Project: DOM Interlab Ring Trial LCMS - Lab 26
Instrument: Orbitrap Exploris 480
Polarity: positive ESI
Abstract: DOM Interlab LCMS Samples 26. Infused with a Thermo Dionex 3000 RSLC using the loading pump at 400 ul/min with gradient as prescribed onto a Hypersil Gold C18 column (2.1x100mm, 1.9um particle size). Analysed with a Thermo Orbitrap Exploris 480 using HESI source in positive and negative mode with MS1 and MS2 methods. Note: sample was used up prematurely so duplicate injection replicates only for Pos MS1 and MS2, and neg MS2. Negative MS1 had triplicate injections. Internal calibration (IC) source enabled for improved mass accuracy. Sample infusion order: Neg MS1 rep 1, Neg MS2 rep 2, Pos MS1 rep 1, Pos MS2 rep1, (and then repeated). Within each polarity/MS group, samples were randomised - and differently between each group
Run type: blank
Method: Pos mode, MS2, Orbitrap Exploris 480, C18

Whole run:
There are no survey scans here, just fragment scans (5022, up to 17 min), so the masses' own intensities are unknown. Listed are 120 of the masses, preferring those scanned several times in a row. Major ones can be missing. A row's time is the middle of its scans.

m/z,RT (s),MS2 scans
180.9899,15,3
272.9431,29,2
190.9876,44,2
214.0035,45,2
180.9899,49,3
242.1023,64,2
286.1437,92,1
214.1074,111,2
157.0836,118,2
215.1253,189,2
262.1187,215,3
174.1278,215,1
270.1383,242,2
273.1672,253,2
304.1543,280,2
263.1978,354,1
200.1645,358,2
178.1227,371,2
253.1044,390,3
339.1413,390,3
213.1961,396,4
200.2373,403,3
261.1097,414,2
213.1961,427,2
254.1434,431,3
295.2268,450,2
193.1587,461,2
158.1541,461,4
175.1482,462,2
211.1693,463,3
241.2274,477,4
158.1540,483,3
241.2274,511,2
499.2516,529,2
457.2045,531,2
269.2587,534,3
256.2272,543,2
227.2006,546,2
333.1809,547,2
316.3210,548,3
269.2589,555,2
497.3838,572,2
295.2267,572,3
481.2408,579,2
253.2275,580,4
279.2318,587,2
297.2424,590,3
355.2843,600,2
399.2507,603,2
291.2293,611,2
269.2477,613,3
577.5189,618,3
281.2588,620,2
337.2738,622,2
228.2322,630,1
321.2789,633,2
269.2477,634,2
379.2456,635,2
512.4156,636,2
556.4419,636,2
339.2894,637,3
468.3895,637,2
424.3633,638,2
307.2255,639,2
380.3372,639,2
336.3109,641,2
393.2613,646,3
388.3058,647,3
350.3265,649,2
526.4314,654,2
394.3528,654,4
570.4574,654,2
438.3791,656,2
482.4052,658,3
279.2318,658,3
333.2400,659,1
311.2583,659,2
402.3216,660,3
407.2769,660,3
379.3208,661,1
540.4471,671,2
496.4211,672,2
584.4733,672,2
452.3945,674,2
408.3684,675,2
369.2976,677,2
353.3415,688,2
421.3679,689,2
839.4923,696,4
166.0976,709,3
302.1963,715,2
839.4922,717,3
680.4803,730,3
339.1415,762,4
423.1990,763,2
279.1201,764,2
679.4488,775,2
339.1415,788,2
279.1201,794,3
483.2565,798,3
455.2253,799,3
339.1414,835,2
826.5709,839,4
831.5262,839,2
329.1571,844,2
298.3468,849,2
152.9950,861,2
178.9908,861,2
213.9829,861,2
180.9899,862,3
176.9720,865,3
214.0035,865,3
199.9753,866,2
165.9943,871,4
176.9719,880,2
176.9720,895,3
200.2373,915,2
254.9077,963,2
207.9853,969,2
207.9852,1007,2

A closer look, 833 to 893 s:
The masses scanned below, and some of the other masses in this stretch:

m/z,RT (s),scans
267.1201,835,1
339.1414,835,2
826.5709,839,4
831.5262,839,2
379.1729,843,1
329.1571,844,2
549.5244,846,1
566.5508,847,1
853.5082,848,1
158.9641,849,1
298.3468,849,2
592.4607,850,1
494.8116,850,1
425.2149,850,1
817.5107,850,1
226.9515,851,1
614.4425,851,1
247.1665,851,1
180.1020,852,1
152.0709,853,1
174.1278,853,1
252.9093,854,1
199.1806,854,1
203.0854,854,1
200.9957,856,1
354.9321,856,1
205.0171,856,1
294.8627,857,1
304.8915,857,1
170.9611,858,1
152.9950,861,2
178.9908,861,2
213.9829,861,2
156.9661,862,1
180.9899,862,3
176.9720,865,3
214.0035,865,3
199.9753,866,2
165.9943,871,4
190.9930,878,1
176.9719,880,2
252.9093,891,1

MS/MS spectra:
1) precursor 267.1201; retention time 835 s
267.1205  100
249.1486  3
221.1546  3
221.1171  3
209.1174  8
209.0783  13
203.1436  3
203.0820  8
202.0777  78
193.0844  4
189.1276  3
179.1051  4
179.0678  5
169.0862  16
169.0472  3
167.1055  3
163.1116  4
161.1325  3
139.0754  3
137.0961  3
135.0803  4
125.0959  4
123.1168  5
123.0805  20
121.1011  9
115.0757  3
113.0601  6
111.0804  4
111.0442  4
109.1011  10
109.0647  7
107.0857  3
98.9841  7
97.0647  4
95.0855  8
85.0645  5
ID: Ion formula probably C12H20NaO5+.

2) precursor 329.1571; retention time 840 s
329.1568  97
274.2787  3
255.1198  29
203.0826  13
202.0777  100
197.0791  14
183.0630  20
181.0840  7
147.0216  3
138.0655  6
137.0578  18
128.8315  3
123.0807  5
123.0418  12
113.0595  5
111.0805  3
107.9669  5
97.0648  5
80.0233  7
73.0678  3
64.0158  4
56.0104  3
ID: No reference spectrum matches. Ranked ion formulas (unconfirmed): C20H25O2S+ 0.09. Small ions: 113.0595 C6H9O2+, 97.0648 C6H9O+.

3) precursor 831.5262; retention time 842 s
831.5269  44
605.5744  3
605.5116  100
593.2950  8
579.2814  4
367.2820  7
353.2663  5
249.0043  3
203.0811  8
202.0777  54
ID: Likely the lipid SQDG 33:0 (C42H80O12S, [M+Na]+). Another ion of the same compound would help confirm this. (p = 0.88).
Peak assignments: 353.2663 C19H38NaO4+ | 367.2820 C20H40NaO4+ | 579.2814 C25H48NaO11S+ | 593.2950 C26H50NaO11S+ | 605.5116 C36H70NaO5+ | 831.5269 C42H80NaO12S+ (precursor)

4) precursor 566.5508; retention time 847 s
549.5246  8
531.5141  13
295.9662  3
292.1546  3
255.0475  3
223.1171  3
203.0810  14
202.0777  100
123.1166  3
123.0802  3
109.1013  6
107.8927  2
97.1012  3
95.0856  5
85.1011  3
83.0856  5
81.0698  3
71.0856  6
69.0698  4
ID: Ion C36H72NO3+, likely [M+NH4]+ of C36H68O3; structure open.

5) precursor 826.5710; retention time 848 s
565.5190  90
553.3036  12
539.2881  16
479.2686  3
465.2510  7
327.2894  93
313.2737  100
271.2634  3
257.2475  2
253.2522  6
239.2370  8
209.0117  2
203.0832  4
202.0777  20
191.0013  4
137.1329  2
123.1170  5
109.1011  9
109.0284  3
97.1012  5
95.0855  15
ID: Appears at about the same time as scan 3, and the two masses fit one molecule, C42H80O12S, as [M+Na]+ there and [M+NH4]+ here. The fragments point to sulfoquinovosyldiacylglycerol: SQDG 16:0_17:0, C42H80O12S, [M+NH4]+.
Peak assignments: 95.0855 C7H11+ | 97.1012 C7H13+ | 109.1011 C8H13+ | 123.1170 C9H15+ | 191.0013 C6H7O5S+ | 239.2370 C16H31O+ | 253.2522 C17H33O+ | 313.2737 C19H37O3+ | 327.2894 C20H39O3+ | 465.2510 C22H41O8S+ | 539.2881 C25H47O10S+ | 553.3036 C26H49O10S+ | 565.5190 C36H69O4+

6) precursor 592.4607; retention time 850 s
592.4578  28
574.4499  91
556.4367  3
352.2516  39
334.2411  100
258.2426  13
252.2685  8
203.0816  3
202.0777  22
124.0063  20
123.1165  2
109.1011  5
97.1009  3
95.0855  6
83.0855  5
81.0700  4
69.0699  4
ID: [M+H]+ of C32H65NO6S; a weak lead is CC(C)CCCCCCCCCCCC(O)C(CS(=O)(=O)O)NC(=O)C(O)CCCCCCCCCCC(C)C or something close to it. (p = 0.52).
Peak assignments: 69.0699 C5H9+ | 81.0700 C6H9+ | 83.0855 C6H11+ | 95.0855 C7H11+ | 109.1011 C8H13+ | 124.0063 C2H6NO3S+ | 252.2685 C17H34N+ | 258.2426 C15H32NO2+ | 334.2411 C17H36NO3S+ | 352.2516 C17H38NO4S+ | 574.4499 C32H64NO5S+ (H2O lost) | 592.4578 C32H66NO6S+ (precursor)
Chance of each structure for C32H65NO6S [M+H]+: CC(C)CCCCCCCCCCCC(O)C(CS(=O)(=O)O)NC(=O)C(O)CCCCCCCCCCC(C)C 0.23 | CCCCCCCCCCCCCCC(O)C(CS(=O)(=O)O)NC(=O)C(O)CCCCCCCCCCCCC 0.10 | not listed 0.67

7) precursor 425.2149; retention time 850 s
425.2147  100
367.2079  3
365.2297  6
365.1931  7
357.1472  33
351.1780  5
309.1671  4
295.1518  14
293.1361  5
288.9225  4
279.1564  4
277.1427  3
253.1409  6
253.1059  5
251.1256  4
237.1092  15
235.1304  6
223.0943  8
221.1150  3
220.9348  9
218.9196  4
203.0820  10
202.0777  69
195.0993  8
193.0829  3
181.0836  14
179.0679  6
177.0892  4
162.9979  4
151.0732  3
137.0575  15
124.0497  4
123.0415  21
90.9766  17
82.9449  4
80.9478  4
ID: Ion C20H34NaO8+, likely [M+Na]+ of C20H34O8; structure open. (p = 0.92).
Peak assignments: 123.0415 C5H8NaO2+ | 137.0575 C6H10NaO2+ | 151.0732 C7H12NaO2+ | 177.0892 C9H14NaO2+ | 179.0679 C8H12NaO3+ | 181.0836 C8H14NaO3+ | 193.0829 C9H14NaO3+ | 195.0993 C9H16NaO3+ | 221.1150 C11H18NaO3+ | 223.0943 C10H16NaO4+ | 235.1304 C12H20NaO3+ | 237.1092 C11H18NaO4+ | 251.1256 C12H20NaO4+ | 253.1409 C12H22NaO4+ | 279.1564 C14H24NaO4+ | 293.1361 C14H22NaO5+ | 295.1518 C14H24NaO5+ | 309.1671 C15H26NaO5+ | 351.1780 C17H28NaO6+ (C3H6O2 lost) | 365.1931 C18H30NaO6+ (C2H4O2 lost) | 425.2147 C20H34NaO8+ (precursor)

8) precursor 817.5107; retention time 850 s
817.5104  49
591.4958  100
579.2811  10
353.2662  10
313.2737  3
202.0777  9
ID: Tentatively the lipid SQDG 32:0 (C41H78O12S, [M+Na]+). (p = 0.64).
Peak assignments: 353.2662 C19H38NaO4+ | 579.2811 C25H48NaO11S+ | 591.4958 C35H68NaO5+ | 817.5104 C41H78NaO12S+ (precursor)

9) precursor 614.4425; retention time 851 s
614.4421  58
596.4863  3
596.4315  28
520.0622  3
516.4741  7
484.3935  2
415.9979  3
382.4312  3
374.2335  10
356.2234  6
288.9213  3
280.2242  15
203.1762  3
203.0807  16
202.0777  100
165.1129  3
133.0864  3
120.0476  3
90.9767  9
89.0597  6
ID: Appears at about the same time as scan 6, and together they fit one molecule, C32H65NO6S, as [M+H]+ there and [M+Na]+ here. The ion is then C32H65NNaO6S+.

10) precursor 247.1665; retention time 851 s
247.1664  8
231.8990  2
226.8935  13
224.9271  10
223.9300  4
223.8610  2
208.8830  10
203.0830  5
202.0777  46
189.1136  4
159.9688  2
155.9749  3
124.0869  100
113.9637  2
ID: Ion formula probably C12H19N6+. This spectrum alone may not be enough to confirm it. (p = 0.77).
Peak assignments: 124.0869 C6H10N3+ | 247.1664 C12H19N6+ (precursor)

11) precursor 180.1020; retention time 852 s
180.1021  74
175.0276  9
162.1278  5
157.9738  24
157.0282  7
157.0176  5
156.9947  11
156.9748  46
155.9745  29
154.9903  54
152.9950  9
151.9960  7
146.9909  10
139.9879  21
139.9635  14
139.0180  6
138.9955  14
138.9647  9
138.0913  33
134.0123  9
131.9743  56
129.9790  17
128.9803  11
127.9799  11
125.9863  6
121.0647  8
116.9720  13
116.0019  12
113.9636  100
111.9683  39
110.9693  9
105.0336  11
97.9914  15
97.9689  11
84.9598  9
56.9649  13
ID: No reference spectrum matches. No confident formula. Neutral losses: C2H2O to 138.0913. Small ions: 138.0913 C8H12NO+, 121.0647 C8H9O+.

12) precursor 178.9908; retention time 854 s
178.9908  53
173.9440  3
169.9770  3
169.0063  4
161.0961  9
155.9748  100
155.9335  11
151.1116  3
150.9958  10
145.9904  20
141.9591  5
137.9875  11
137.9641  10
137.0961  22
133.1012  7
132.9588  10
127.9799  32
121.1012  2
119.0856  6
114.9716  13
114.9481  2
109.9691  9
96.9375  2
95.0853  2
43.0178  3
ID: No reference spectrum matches. No confident formula. Neutral losses: CO to 150.9958.

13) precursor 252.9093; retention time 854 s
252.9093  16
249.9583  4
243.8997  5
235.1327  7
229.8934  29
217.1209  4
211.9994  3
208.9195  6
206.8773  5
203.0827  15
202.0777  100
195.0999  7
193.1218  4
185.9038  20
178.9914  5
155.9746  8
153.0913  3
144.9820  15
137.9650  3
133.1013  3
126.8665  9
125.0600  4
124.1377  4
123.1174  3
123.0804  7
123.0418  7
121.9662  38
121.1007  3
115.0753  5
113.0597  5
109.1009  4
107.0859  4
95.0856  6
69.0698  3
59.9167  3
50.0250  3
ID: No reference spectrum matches. No confident formula.

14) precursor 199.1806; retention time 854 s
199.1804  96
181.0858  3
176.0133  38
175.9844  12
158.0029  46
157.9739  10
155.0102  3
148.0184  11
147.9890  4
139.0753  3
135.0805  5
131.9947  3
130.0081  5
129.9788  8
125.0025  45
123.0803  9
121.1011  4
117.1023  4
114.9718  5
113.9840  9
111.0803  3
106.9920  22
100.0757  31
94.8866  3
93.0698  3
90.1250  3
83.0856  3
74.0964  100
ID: Ion C11H23N2O+, likely [M+H]+ of C11H22N2O; structure open.

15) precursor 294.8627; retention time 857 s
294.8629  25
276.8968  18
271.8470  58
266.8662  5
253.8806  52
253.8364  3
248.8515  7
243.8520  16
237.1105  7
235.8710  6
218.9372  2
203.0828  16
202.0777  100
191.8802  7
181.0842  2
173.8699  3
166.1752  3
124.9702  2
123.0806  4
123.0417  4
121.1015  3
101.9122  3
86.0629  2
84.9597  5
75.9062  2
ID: Likely inorganic or metal-containing ion. (p = 0.80)

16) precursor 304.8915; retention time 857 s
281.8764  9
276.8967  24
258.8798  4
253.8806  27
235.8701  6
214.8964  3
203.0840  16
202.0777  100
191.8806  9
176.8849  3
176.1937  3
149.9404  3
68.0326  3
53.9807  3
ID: Likely inorganic or metal-containing ion. (p = 0.65)

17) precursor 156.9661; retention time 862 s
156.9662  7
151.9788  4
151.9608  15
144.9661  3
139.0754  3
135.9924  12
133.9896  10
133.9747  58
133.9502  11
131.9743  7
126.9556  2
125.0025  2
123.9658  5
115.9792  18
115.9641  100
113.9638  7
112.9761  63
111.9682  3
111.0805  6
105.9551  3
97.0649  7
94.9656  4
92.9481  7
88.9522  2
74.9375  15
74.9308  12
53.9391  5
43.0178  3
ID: Likely inorganic or metal-containing ion. (p = 0.80)

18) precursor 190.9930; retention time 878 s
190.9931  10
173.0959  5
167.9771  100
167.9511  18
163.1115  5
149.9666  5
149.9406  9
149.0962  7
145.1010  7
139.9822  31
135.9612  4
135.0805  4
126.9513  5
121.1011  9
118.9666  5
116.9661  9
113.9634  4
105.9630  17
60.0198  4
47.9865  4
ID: Likely inorganic or metal-containing ion. (p = 0.80)

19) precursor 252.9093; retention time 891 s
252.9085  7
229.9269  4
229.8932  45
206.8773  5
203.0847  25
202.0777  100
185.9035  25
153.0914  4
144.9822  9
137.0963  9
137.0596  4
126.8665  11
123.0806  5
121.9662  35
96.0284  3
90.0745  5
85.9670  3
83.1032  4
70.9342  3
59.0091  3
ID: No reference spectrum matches. No confident formula.

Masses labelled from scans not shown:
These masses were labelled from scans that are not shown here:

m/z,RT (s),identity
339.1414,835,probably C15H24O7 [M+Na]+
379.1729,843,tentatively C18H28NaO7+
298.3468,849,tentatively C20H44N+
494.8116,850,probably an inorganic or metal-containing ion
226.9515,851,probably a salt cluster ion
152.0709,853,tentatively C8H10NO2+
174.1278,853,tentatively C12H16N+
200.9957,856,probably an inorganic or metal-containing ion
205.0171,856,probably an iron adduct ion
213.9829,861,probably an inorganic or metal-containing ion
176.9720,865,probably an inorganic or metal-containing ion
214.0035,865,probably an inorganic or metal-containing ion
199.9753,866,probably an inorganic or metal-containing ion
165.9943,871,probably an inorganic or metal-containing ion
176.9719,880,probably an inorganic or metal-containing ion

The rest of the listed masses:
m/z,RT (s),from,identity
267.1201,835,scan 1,tentatively C12H20NaO5+
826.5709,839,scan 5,"SQDG 16:0_17:0, C42H80O12S [M+NH4]+"
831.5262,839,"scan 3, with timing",probably [M+Na]+ of the molecule that gives 826.5709 (SQDG 16:0_17:0)
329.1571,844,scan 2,no label
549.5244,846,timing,probably [M+H]+ of the molecule that gives 566.5508 (C36H68O3)
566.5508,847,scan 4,probably C36H68O3 [M+NH4]+
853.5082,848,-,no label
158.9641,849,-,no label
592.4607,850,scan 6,"tentatively CC(C)CCCCCCCCCCCC(O)C(CS(=O)(=O)O)NC(=O)C(O)CCCCCCCCCCC(C)C or an isomer, C32H65NO6S [M+H]+"
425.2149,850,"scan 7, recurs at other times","probably C20H34O8 [M+Na]+ (perhaps background, or a peak's tail)"
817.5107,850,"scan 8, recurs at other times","tentatively SQDG 32:0, C41H78O12S [M+Na]+ (perhaps background, or a peak's tail)"
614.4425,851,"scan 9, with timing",probably [M+Na]+ of the molecule that gives 592.4607 (C32H65NO6S)
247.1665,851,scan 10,tentatively C12H19N6+
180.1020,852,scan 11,no label
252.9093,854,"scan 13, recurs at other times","no label (perhaps background, or a peak's tail)"
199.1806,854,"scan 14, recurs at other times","probably C11H22N2O [M+H]+ (perhaps background, or a peak's tail)"
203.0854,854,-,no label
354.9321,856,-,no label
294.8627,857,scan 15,probably an inorganic or metal-containing ion
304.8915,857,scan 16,probably an inorganic or metal-containing ion
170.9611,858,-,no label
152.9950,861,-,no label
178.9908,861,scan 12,no label
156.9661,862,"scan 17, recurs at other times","probably an inorganic or metal-containing ion (perhaps background, or a peak's tail)"
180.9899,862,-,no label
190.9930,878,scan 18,probably an inorganic or metal-containing ion
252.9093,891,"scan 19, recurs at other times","no label (perhaps background, or a peak's tail)"

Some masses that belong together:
- At 839 s, 2 masses probably come from one molecule, SQDG 16:0_17:0 (C42H80O12S): 826.5709 [M+NH4]+ and 831.5262 [M+Na]+.
- At 847 s, 2 masses probably come from one molecule, C36H68O3: 566.5508 [M+NH4]+ and 549.5244 [M+H]+.
- At 850 s, 2 masses probably come from one molecule, tentatively CC(C)CCCCCCCCCCCC(O)C(CS(=O)(=O)O)NC(=O)C(O)CCCCCCCCCCC(C)C or an isomer (C32H65NO6S): 592.4607 [M+H]+ and 614.4425 [M+Na]+.